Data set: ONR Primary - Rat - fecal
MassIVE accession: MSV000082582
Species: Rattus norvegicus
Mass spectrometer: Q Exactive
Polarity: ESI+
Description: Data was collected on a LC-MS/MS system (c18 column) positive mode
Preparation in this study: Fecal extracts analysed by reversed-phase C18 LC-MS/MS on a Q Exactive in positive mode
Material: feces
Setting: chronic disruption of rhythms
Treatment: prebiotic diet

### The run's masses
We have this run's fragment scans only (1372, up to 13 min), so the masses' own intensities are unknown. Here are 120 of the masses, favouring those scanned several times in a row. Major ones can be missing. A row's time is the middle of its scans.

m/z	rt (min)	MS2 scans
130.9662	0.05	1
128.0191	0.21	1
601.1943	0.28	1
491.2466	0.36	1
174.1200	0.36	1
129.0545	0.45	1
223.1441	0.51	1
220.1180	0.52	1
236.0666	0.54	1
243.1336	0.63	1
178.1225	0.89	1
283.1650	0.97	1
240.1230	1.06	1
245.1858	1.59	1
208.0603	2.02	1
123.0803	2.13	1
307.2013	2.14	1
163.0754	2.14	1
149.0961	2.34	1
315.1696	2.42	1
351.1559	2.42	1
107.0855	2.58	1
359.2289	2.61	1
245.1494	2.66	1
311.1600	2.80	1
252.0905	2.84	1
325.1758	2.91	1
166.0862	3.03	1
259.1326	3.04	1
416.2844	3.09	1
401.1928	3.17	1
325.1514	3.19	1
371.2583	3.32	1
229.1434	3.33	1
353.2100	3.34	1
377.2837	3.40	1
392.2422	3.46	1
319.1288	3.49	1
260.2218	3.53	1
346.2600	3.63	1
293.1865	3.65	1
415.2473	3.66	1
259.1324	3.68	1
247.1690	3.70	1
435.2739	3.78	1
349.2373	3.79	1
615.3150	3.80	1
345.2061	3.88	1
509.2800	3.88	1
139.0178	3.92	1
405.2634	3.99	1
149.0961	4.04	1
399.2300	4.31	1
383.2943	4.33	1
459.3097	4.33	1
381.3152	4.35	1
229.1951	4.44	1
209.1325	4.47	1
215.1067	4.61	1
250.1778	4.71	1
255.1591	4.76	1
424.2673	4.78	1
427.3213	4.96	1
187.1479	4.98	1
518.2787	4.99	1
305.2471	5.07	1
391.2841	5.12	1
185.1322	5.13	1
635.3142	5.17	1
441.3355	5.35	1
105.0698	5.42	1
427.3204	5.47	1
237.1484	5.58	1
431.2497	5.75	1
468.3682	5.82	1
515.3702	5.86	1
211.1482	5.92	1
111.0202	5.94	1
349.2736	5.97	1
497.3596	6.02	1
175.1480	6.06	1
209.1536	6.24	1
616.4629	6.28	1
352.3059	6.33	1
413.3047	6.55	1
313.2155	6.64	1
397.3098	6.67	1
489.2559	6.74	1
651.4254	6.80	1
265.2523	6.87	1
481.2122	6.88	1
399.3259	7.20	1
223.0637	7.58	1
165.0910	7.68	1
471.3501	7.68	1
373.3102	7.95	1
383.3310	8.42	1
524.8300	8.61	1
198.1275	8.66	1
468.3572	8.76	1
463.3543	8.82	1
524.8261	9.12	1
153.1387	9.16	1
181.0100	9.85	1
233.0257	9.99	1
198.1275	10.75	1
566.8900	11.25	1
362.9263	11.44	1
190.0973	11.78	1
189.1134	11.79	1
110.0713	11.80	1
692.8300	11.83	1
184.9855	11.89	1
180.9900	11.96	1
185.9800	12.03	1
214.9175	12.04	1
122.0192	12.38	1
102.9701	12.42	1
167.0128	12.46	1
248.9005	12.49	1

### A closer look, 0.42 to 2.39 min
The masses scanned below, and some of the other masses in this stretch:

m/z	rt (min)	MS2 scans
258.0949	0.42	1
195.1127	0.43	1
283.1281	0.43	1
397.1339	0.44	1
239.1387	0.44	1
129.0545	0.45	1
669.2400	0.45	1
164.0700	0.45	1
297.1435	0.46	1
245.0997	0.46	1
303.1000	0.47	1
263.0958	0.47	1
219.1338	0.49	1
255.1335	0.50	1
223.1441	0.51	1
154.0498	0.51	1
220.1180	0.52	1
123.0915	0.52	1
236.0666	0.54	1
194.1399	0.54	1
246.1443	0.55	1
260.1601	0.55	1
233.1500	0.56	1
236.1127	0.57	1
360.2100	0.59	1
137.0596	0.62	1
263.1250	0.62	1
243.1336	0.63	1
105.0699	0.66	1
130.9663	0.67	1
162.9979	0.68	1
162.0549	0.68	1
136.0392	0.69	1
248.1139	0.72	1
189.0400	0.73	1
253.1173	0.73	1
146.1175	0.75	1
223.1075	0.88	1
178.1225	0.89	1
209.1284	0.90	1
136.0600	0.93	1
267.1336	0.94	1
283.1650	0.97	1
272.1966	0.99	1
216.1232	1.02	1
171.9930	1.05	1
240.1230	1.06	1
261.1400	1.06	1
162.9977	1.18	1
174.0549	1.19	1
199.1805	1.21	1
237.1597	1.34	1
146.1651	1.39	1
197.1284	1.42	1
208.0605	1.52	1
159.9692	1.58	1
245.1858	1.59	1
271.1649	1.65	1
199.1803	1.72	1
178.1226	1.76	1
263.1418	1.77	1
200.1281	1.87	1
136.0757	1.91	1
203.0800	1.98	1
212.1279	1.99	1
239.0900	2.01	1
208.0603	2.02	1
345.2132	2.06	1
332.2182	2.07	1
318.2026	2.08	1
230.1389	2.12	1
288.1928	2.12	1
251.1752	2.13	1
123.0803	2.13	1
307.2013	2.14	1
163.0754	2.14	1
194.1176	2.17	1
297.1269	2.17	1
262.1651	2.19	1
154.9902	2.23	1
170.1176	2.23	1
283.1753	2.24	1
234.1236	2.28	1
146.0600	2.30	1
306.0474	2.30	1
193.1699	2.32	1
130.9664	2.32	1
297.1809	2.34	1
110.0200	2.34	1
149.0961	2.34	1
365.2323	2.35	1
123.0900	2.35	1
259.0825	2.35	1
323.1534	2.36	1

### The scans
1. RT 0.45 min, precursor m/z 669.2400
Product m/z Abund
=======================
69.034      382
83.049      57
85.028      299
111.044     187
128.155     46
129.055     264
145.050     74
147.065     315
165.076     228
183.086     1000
Ranked ion formulas (unconfirmed): C31H41O16+ 0.62. If right, neutral C31H40O16, [M+H]+. Assuming C31H41O16+: assigned ions: 183.086 C6H15O6+, 165.076 C6H13O5+, 147.065 C6H11O4+, 145.050 C6H9O4+, 129.055 C6H9O3+, 111.044 C6H7O2+, 85.028 C4H5O2+, 83.049 C5H7O+, 69.034 C4H5O+.

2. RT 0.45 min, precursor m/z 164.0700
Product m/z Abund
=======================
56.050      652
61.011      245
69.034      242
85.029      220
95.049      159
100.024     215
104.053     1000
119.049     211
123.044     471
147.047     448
Ion formula probably C9H10NO2+. This scan alone may not settle the call.
Fragment ions: 123.044 C7H7O2+ (C2H3N lost) | 119.049 C8H7O+ (CH3NO lost) | 95.049 C6H7O+ (C3H3NO lost) | 85.029 C4H5O2+ (C5H5N lost) | 69.034 C4H5O+ (C5H5NO lost) | 56.050 C3H6N+ (C6H4O2 lost)

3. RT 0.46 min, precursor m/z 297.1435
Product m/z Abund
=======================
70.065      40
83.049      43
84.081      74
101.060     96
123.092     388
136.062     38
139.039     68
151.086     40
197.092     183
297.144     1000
Losses from the precursor: C6H10O4 to 151.086. Small ions: 139.039 C7H7O3+, 136.062 C5H6N5+, 123.092 C7H11N2+, 101.060 C5H9O2+, 84.081 C5H10N+, 83.049 C5H7O+, 70.065 C4H8N+. Ranked ion formulas (unconfirmed): C14H21N2O5+ 0.38.

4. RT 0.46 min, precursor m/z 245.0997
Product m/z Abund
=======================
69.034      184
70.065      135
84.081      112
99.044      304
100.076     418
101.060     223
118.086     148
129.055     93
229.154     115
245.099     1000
Small ions: 101.060 C5H9O2+, 100.076 C5H10NO+, 84.081 C5H10N+, 70.065 C4H8N+, 69.034 C4H5O+.

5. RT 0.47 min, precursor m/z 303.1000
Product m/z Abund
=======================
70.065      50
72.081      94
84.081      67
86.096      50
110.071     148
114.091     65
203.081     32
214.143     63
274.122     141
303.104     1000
Small ions: 114.091 C6H12NO+, 110.071 C5H8N3+, 86.096 C5H12N+, 84.081 C5H10N+, 72.081 C4H10N+, 70.065 C4H8N+.

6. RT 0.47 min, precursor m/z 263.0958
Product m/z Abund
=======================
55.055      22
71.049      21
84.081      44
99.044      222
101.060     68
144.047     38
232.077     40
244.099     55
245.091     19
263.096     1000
Ion formula probably C12H15N4OS+.

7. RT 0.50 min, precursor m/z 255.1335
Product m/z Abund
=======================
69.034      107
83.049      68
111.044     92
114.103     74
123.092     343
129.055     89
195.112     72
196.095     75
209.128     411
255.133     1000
Tentatively CC(C)C(NC(=O)CNCc1ccco1)C(=O)O or a related isomer (C12H18N2O4, [M+H]+).
Fragment ions: 255.133 precursor | 209.128 C11H17N2O2+ (CH2O2 lost) | 195.112 C10H15N2O2+ (C2H4O2 lost) | 129.055 C6H9O3+ (C6H10N2O lost) | 123.092 C7H11N2+ (C5H8O4 lost) | 111.044 C6H7O2+ (C6H12N2O2 lost) | 83.049 C5H7O+ (C7H12N2O3 lost) | 69.034 C4H5O+ (C8H14N2O3 lost)
Possible structures for C12H18N2O4 [M+H]+ (probability): 0.23 CC(C)C(NC(=O)CNCc1ccco1)C(=O)O | 0.04 CC(=O)NCCCC(NCc1ccco1)C(=O)O (in silico) | 0.73 none of these

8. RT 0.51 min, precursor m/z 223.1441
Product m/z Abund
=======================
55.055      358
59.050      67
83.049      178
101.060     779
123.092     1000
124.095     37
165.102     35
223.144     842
Ion formula probably C12H19N2O2+.
Fragment ions: 223.144 precursor | 123.092 C7H11N2+ (C5H8O2 lost) | 101.060 C5H9O2+ (C7H10N2 lost) | 83.049 C5H7O+ (C7H12N2O lost) | 59.050 C3H7O+ (C9H12N2O lost) | 55.055 C4H7+ (C8H12N2O2 lost)

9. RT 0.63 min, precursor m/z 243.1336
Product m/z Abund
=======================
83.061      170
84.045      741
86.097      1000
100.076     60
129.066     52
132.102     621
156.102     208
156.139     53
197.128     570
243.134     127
Composition C11H19N2O4+; not identified further.
Fragment ions: 243.134 precursor | 197.128 C10H17N2O2+ (CH2O2 lost) | 156.139 C9H18NO+ (C2HNO3 lost) | 156.102 C8H14NO2+ (C3H5NO2 lost) | 132.102 C6H14NO2+ (C5H5NO2 lost) | 129.066 C5H9N2O2+ (C6H10O2 lost) | 100.076 C5H10NO+ (C6H9NO3 lost) | 86.097 C5H12N+ (C6H7NO4 lost) | 84.045 C4H6NO+ (C7H13NO3 lost) | 83.061 C4H7N2+ (C7H12O4 lost)

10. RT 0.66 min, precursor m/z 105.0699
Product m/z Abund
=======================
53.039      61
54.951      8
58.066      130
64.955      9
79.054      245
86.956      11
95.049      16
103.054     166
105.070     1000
Composition C8H9+; not identified further.
Fragment ions: 105.070 precursor | 79.054 C6H7+ (C2H2 lost) | 53.039 C4H5+ (C4H4 lost)

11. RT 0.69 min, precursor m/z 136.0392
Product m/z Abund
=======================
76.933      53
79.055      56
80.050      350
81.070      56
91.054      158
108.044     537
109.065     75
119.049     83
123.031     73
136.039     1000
C7H7NO3, seen as [M+H-H2O]+; assigned to 5-Aminosalicylic acid, Nc1ccc(O)c(C(=O)O)c1. Likely class: Benzene and substituted derivatives.
Fragment ions: 136.039 precursor | 123.031 C6H5NO2+• | 108.044 C6H6NO+ (CO lost) | 80.050 C5H6N+ (C2O2 lost)
Possible structures for C7H7NO3 [M+H-H2O]+ (probability): 0.90 5-Aminosalicylic acid, Nc1ccc(O)c(C(=O)O)c1 | 0.10 none of these

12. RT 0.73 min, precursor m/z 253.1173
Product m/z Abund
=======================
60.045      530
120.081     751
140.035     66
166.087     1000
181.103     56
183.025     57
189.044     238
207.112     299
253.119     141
[M+H]+ of C12H16N2O4: Ser-phe, NC(CO)C(=O)NC(Cc1ccccc1)C(=O)O, or an isomer much like it.
Fragment ions: 253.119 precursor | 207.112 C11H15N2O2+ (CH2O2 lost) | 166.087 C9H12NO2+ (C3H5NO2 lost) | 140.035 C6H6NO3+ (C6H11NO lost) | 120.081 C8H10N+ (C4H7NO4 lost) | 60.045 C2H6NO+ (C10H11NO3 lost)

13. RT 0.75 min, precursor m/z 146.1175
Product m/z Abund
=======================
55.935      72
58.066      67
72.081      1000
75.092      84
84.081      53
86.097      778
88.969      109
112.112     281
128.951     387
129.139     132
Composition C7H16NO2+; not identified further.
Fragment ions: 86.097 C5H12N+ (C2H4O2 lost) | 84.081 C5H10N+ (C2H6O2 lost) | 72.081 C4H10N+ (C3H6O2 lost) | 58.066 C3H8N+ (C4H8O2 lost)

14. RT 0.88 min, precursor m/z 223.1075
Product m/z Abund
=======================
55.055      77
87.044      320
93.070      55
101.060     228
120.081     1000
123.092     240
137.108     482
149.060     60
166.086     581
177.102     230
[M+H]+ of C11H14N2O3. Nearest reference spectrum Glycyl-L-phenylalanine, c1(CC(NC(=O)CN)C(=O)O)ccccc1; the fit is partial, so an isomer is as likely.
Fragment ions: 177.102 C10H13N2O+ (CH2O2 lost) | 166.086 C9H12NO2+ (C2H3NO lost) | 149.060 C9H9O2+ (C2H6N2O lost) | 120.081 C8H10N+ (C3H5NO3 lost) | 101.060 C5H9O2+ (C6H6N2O lost) | 93.070 C7H9+ (C4H6N2O3 lost) | 87.044 C4H7O2+ (C7H8N2O lost) | 55.055 C4H7+ (C7H8N2O3 lost)

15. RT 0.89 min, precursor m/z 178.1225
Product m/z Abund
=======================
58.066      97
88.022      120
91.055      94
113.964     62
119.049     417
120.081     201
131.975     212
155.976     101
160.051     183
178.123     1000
Composition C11H16NO+; not identified further.
Fragment ions: 178.123 precursor | 120.081 C8H10N+ (C3H6O lost) | 119.049 C8H7O+ (C3H9N lost) | 91.055 C7H7+ (C4H9NO lost) | 58.066 C3H8N+ (C8H8O lost)
Possible structures for C11H16NO [M]+ (probability): 0.38 (2-formylphenyl)methyl-trimethylazanium, C[N+](C)(C)Cc1ccccc1C=O | 0.17 trimethyl(phenacyl)azanium, C[N+](C)(C)CC(=O)c1ccccc1 | 0.05 (3-formylphenyl)methyl-trimethylazanium, C[N+](C)(C)Cc1cccc(C=O)c1 | 0.05 (4-formylphenyl)methyl-trimethylazanium, C[N+](C)(C)Cc1ccc(C=O)cc1 | 0.04 trimethyl-(4-methylbenzoyl)azanium, Cc1ccc(C(=O)[N+](C)(C)C)cc1 | 0.31 none of these

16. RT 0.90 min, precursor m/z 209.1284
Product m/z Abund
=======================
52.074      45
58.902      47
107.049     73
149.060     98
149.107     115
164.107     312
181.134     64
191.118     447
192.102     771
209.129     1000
Composition C11H17N2O2+; not identified further.
Fragment ions: 209.129 precursor | 192.102 C11H14NO2+ (NH3 lost) | 191.118 C11H15N2O+ (H2O lost) | 181.134 C10H17N2O+ (CO lost) | 164.107 C10H14NO+ (CH3NO lost) | 149.107 C9H13N2+ (C2H4O2 lost) | 149.060 C9H9O2+ (C2H8N2 lost) | 107.049 C7H7O+ (C4H10N2O lost)

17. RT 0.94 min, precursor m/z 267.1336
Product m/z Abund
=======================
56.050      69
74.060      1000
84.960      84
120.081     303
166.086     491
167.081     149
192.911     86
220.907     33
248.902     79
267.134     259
Likely formula C13H18N2O4 ([M+H]+, ion C13H19N2O4+).
Fragment ions: 267.134 precursor | 167.081 C8H11N2O2+ (C5H8O2 lost) | 166.086 C9H12NO2+ (C4H7NO2 lost) | 120.081 C8H10N+ (C5H9NO4 lost) | 74.060 C3H8NO+ (C10H11NO3 lost) | 56.050 C3H6N+
Possible structures for C13H18N2O4 [M+H]+ (probability): 0.21 H-Thr-Phe-OH, CC(O)C(N)C(=O)NC(Cc1ccccc1)C(=O)O | 0.79 none of these

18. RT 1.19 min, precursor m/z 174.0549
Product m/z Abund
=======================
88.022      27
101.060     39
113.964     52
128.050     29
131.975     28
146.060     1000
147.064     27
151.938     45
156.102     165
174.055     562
Likely formula C10H7NO2 ([M+H]+, ion C10H8NO2+).
Fragment ions: 174.055 precursor | 146.060 C9H8NO+ (CO lost)
Possible structures for C10H7NO2 [M+H]+ (probability): 0.47 2-quinolinecarboxylic acid, O=C(O)c1ccc2ccccc2n1 | 0.53 none of these

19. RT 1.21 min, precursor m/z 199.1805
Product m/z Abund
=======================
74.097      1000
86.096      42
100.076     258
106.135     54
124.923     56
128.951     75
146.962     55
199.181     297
Likely formula C11H22N2O ([M+H]+, ion C11H23N2O+). Likely class: Organic carbonic acids and derivatives.
Fragment ions: 199.181 precursor | 100.076 C5H10NO+ (C6H13N lost) | 86.096 C5H12N+ (C6H11NO lost) | 74.097 C4H12N+ (C7H11NO lost)
Possible structures for C11H22N2O [M+H]+ (probability): 0.18 3-cyclohexyl-1,1-diethylurea, CCN(CC)C(=O)NC1CCCCC1 | 0.82 none of these

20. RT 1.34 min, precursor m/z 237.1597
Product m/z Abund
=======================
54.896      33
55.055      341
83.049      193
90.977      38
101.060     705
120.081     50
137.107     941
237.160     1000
Composition C13H21N2O2+; not identified further.
Fragment ions: 237.160 precursor | 137.107 C8H13N2+ (C5H8O2 lost) | 120.081 C8H10N+ (C5H11NO2 lost) | 101.060 C5H9O2+ (C8H12N2 lost) | 83.049 C5H7O+ (C8H14N2O lost) | 55.055 C4H7+ (C9H14N2O2 lost)

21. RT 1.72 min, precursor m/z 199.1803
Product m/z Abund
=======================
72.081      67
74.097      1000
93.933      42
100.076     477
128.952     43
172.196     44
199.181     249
Likely formula C11H22N2O ([M+H]+, ion C11H23N2O+).
Fragment ions: 199.181 precursor | 100.076 C5H10NO+ (C6H13N lost) | 74.097 C4H12N+ (C7H11NO lost) | 72.081 C4H10N+ (C7H13NO lost)
Possible structures for C11H22N2O [M+H]+ (probability): 0.20 3-cyclohexyl-1,1-diethylurea, CCN(CC)C(=O)NC1CCCCC1 | 0.80 none of these

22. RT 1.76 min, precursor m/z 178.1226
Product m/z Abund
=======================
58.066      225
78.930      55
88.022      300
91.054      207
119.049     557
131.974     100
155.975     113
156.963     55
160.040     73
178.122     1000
Composition C11H16NO+; not identified further.
Fragment ions: 178.122 precursor | 119.049 C8H7O+ (C3H9N lost) | 91.054 C7H7+ (C4H9NO lost) | 58.066 C3H8N+ (C8H8O lost)
Possible structures for C11H16NO [M]+ (probability): 0.23 trimethyl(phenacyl)azanium, C[N+](C)(C)CC(=O)c1ccccc1 | 0.18 (3-formylphenyl)methyl-trimethylazanium, C[N+](C)(C)Cc1cccc(C=O)c1 | 0.17 (2-formylphenyl)methyl-trimethylazanium, C[N+](C)(C)Cc1ccccc1C=O | 0.04 (4-formylphenyl)methyl-trimethylazanium, C[N+](C)(C)Cc1ccc(C=O)cc1 | 0.38 none of these

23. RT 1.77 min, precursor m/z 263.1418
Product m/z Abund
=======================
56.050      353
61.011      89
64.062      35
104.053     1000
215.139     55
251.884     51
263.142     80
Likely formula C11H22N2O3S ([M+H]+, ion C11H23N2O3S+). Likely class: Carboxylic acids and derivatives.
Fragment ions: 263.142 precursor | 215.139 C10H19N2O3+ (CH4S lost) | 104.053 C4H10NS+ (C7H13NO3 lost) | 61.011 C2H5S+ | 56.050 C3H6N+

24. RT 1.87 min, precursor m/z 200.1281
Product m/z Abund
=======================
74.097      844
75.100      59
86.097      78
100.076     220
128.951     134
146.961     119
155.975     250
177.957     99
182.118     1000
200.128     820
Composition C10H18NO3+; not identified further.
Fragment ions: 200.128 precursor | 182.118 C10H16NO2+ (H2O lost) | 100.076 C5H10NO+ (C5H8O2 lost) | 86.097 C5H12N+ (C5H6O3 lost) | 74.097 C4H12N+ (C6H6O3 lost)

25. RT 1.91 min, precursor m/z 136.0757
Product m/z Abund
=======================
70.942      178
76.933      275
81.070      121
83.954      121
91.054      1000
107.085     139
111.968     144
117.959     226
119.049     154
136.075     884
Composition C8H10NO+; not identified further.
Fragment ions: 136.075 precursor | 119.049 C8H7O+ (NH3 lost) | 91.054 C7H7+ (CH3NO lost) | 81.070 C6H9+ (C2HNO lost)

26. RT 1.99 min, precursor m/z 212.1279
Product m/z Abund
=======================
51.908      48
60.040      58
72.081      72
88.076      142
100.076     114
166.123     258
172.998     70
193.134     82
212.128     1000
Composition C11H18NO3+; not identified further.
Fragment ions: 212.128 precursor | 166.123 C10H16NO+ (CH2O2 lost) | 100.076 C5H10NO+ (C6H8O2 lost) | 88.076 C4H10NO+ (C7H8O2 lost) | 72.081 C4H10N+ (C7H8O3 lost)

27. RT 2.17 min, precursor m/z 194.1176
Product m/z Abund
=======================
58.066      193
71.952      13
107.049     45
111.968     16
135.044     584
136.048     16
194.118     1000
Tentatively (4-carboxyphenyl)methyl-trimethylazanium, C[N+](C)(C)Cc1ccc(C(=O)O)cc1 or a related isomer (C11H16NO2, [M]+).
Fragment ions: 194.118 precursor | 135.044 C8H7O2+ (C3H9N lost) | 107.049 C7H7O+ (C4H9NO lost) | 58.066 C3H8N+ (C8H8O2 lost)
Possible structures for C11H16NO2 [M]+ (probability): 0.48 (4-carboxyphenyl)methyl-trimethylazanium, C[N+](C)(C)Cc1ccc(C(=O)O)cc1 | 0.06 (3-carboxyphenyl)methyl-trimethylazanium, C[N+](C)(C)Cc1cccc(C(=O)O)c1 | 0.46 none of these

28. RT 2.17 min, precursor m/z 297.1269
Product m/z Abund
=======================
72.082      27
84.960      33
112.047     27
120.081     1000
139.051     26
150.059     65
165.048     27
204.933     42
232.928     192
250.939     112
Likely H-Phe-Met-OH, CSCCC(NC(=O)C(N)Cc1ccccc1)C(=O)O or a close isomer (C14H20N2O3S, [M+H]+). Likely class: Carboxylic acids and derivatives.
Fragment ions: 150.059 C5H12NO2S+ (C9H9NO lost) | 120.081 C8H10N+ (C6H11NO3S lost)

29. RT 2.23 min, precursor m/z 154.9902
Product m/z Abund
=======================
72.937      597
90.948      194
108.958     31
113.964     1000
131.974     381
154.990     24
Reads as inorganic or metal-containing ion.

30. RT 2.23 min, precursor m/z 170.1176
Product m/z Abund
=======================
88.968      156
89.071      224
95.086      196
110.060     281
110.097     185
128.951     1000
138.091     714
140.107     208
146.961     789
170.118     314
Likely formula C9H15NO2 ([M+H]+, ion C9H16NO2+).

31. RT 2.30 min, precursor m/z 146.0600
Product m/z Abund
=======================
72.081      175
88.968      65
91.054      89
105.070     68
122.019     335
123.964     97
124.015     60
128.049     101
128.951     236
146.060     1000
Ion formula probably C9H8NO+.

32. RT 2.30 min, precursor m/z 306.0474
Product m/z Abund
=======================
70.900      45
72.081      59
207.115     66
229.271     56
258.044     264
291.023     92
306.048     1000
Losses from the precursor: CH4S to 258.044. Small ions: 72.081 C4H10N+.

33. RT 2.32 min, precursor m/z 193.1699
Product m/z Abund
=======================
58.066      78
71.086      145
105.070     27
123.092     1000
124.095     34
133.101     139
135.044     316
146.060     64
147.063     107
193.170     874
Ion formula probably C12H21N2+.
Fragment ions: 193.170 precursor | 133.101 C10H13+ (C2H8N2 lost) | 123.092 C7H11N2+ (C5H10 lost) | 71.086 C5H11+ (C7H10N2 lost) | 58.066 C3H8N+ (C9H13N lost)

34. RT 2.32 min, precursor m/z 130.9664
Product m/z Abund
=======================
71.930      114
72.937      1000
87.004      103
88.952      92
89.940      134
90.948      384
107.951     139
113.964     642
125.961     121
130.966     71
Reads as inorganic or metal-containing ion.

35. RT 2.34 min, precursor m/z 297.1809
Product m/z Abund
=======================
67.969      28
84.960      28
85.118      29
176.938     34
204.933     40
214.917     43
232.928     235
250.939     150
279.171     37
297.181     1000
Reads as inorganic or metal-containing ion.

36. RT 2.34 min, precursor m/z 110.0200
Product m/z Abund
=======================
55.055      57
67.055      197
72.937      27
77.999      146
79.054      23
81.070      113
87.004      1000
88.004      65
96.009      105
Reads as inorganic or metal-containing ion. This scan alone may not settle the call.

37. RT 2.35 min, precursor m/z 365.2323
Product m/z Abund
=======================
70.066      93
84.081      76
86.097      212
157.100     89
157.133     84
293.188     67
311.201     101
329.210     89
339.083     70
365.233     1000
Losses from the precursor: 3 H2O to 311.201. Small ions: 86.097 C5H12N+, 84.081 C5H10N+, 70.066 C4H8N+.

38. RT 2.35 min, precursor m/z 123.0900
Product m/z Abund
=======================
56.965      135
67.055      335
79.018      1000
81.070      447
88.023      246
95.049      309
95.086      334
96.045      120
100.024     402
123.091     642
Small ions: 95.086 C7H11+, 81.070 C6H9+.

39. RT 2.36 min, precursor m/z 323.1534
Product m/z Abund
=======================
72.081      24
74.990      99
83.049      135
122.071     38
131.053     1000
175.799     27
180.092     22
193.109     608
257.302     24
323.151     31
Ranked ion formulas (unconfirmed): C15H23N4O2S+ 0.79. If right, neutral C15H22N4O2S, [M+H]+. Assuming C15H23N4O2S+: assigned product ions: 193.109 C9H13N4O+, 131.053 C6H11OS+, 83.049 C5H7O+, 74.990 C2H3OS+.

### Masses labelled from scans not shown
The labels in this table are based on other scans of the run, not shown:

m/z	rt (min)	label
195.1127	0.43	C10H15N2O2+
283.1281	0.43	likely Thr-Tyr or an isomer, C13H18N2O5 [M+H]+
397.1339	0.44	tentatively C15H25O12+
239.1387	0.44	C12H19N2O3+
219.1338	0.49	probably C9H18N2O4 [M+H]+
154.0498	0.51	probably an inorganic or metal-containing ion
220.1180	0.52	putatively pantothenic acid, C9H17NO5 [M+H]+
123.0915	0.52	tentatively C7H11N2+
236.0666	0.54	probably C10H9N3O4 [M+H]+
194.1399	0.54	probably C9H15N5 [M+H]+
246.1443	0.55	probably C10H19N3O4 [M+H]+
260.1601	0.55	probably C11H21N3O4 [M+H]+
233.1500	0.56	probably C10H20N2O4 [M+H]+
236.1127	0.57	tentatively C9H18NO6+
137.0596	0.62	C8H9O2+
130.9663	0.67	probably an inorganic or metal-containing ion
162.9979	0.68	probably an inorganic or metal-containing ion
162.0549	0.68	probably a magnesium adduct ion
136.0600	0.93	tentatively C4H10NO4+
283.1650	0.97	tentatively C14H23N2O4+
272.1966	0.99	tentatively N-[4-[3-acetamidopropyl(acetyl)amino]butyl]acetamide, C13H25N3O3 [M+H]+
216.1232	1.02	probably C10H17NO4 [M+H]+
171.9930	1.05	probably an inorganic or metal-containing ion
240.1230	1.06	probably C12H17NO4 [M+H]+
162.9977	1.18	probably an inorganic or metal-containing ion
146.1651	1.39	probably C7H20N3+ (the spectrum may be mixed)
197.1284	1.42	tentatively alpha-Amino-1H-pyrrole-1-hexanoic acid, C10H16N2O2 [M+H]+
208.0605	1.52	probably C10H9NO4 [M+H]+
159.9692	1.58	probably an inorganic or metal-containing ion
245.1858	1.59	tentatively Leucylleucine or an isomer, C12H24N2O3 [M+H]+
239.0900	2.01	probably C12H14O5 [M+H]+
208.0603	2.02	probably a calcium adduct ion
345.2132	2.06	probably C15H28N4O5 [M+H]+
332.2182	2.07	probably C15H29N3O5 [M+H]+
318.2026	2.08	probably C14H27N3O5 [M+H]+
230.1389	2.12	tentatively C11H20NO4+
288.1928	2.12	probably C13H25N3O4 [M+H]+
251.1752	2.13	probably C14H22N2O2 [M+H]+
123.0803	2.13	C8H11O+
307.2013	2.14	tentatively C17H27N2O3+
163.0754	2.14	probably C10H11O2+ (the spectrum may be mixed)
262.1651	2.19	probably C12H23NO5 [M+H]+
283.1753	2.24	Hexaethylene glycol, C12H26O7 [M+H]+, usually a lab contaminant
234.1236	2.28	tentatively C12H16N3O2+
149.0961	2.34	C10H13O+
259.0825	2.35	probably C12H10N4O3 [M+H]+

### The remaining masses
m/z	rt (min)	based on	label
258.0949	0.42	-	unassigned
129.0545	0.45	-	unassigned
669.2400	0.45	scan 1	unassigned
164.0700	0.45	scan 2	tentatively C9H10NO2+
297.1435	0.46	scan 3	unassigned
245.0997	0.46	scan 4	unassigned
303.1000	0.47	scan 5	unassigned
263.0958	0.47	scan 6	tentatively C12H15N4OS+
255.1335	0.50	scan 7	tentatively CC(C)C(NC(=O)CNCc1ccco1)C(=O)O or an isomer, C12H18N2O4 [M+H]+
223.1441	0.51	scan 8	tentatively C12H19N2O2+
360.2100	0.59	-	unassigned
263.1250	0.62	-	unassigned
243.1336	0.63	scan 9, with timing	probably [M+H-NH3]+ of the molecule that gives 260.1601 (C11H21N3O4)
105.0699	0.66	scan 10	C8H9+
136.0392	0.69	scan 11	5-Aminosalicylic acid, C7H7NO3 [M+H-H2O]+
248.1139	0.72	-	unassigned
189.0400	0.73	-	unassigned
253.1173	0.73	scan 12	Ser-phe or an isomer, C12H16N2O4 [M+H]+
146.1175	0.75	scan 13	C7H16NO2+
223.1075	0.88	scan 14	tentatively Glycyl-L-phenylalanine or an isomer, C11H14N2O3 [M+H]+
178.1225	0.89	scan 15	C11H16NO+
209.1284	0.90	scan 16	C11H17N2O2+
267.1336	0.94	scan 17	probably C13H18N2O4 [M+H]+
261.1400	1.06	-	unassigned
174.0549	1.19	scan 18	probably C10H7NO2 [M+H]+
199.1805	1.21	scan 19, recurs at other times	probably C11H22N2O [M+H]+ (perhaps background, or a peak's tail)
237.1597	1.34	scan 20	C13H21N2O2+
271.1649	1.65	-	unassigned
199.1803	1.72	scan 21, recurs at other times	probably C11H22N2O [M+H]+ (perhaps background, or a peak's tail)
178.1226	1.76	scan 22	C11H16NO+
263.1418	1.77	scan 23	probably C11H22N2O3S [M+H]+
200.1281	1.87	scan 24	C10H18NO3+
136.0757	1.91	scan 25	C8H10NO+
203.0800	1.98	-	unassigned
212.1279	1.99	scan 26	C11H18NO3+
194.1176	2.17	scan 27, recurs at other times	tentatively (4-carboxyphenyl)methyl-trimethylazanium or an isomer, C11H16NO2 [M]+, usually a lab contaminant (perhaps background, or a peak's tail)
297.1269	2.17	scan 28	likely H-Phe-Met-OH or an isomer, C14H20N2O3S [M+H]+
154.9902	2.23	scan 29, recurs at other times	probably an inorganic or metal-containing ion (perhaps background, or a peak's tail)
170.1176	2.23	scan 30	probably C9H15NO2 [M+H]+
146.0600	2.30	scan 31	tentatively C9H8NO+
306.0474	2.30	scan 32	unassigned
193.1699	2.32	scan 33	tentatively C12H21N2+
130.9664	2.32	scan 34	probably an inorganic or metal-containing ion
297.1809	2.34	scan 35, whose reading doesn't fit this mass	unassigned
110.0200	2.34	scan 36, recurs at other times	probably an inorganic or metal-containing ion (perhaps background, or a peak's tail)
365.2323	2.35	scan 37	unassigned
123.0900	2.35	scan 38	unassigned
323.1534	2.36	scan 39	unassigned

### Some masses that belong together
- At 0.55 min, 2 masses probably come from one molecule, C11H21N3O4: 260.1601 [M+H]+ and 243.1336 [M+H-NH3]+.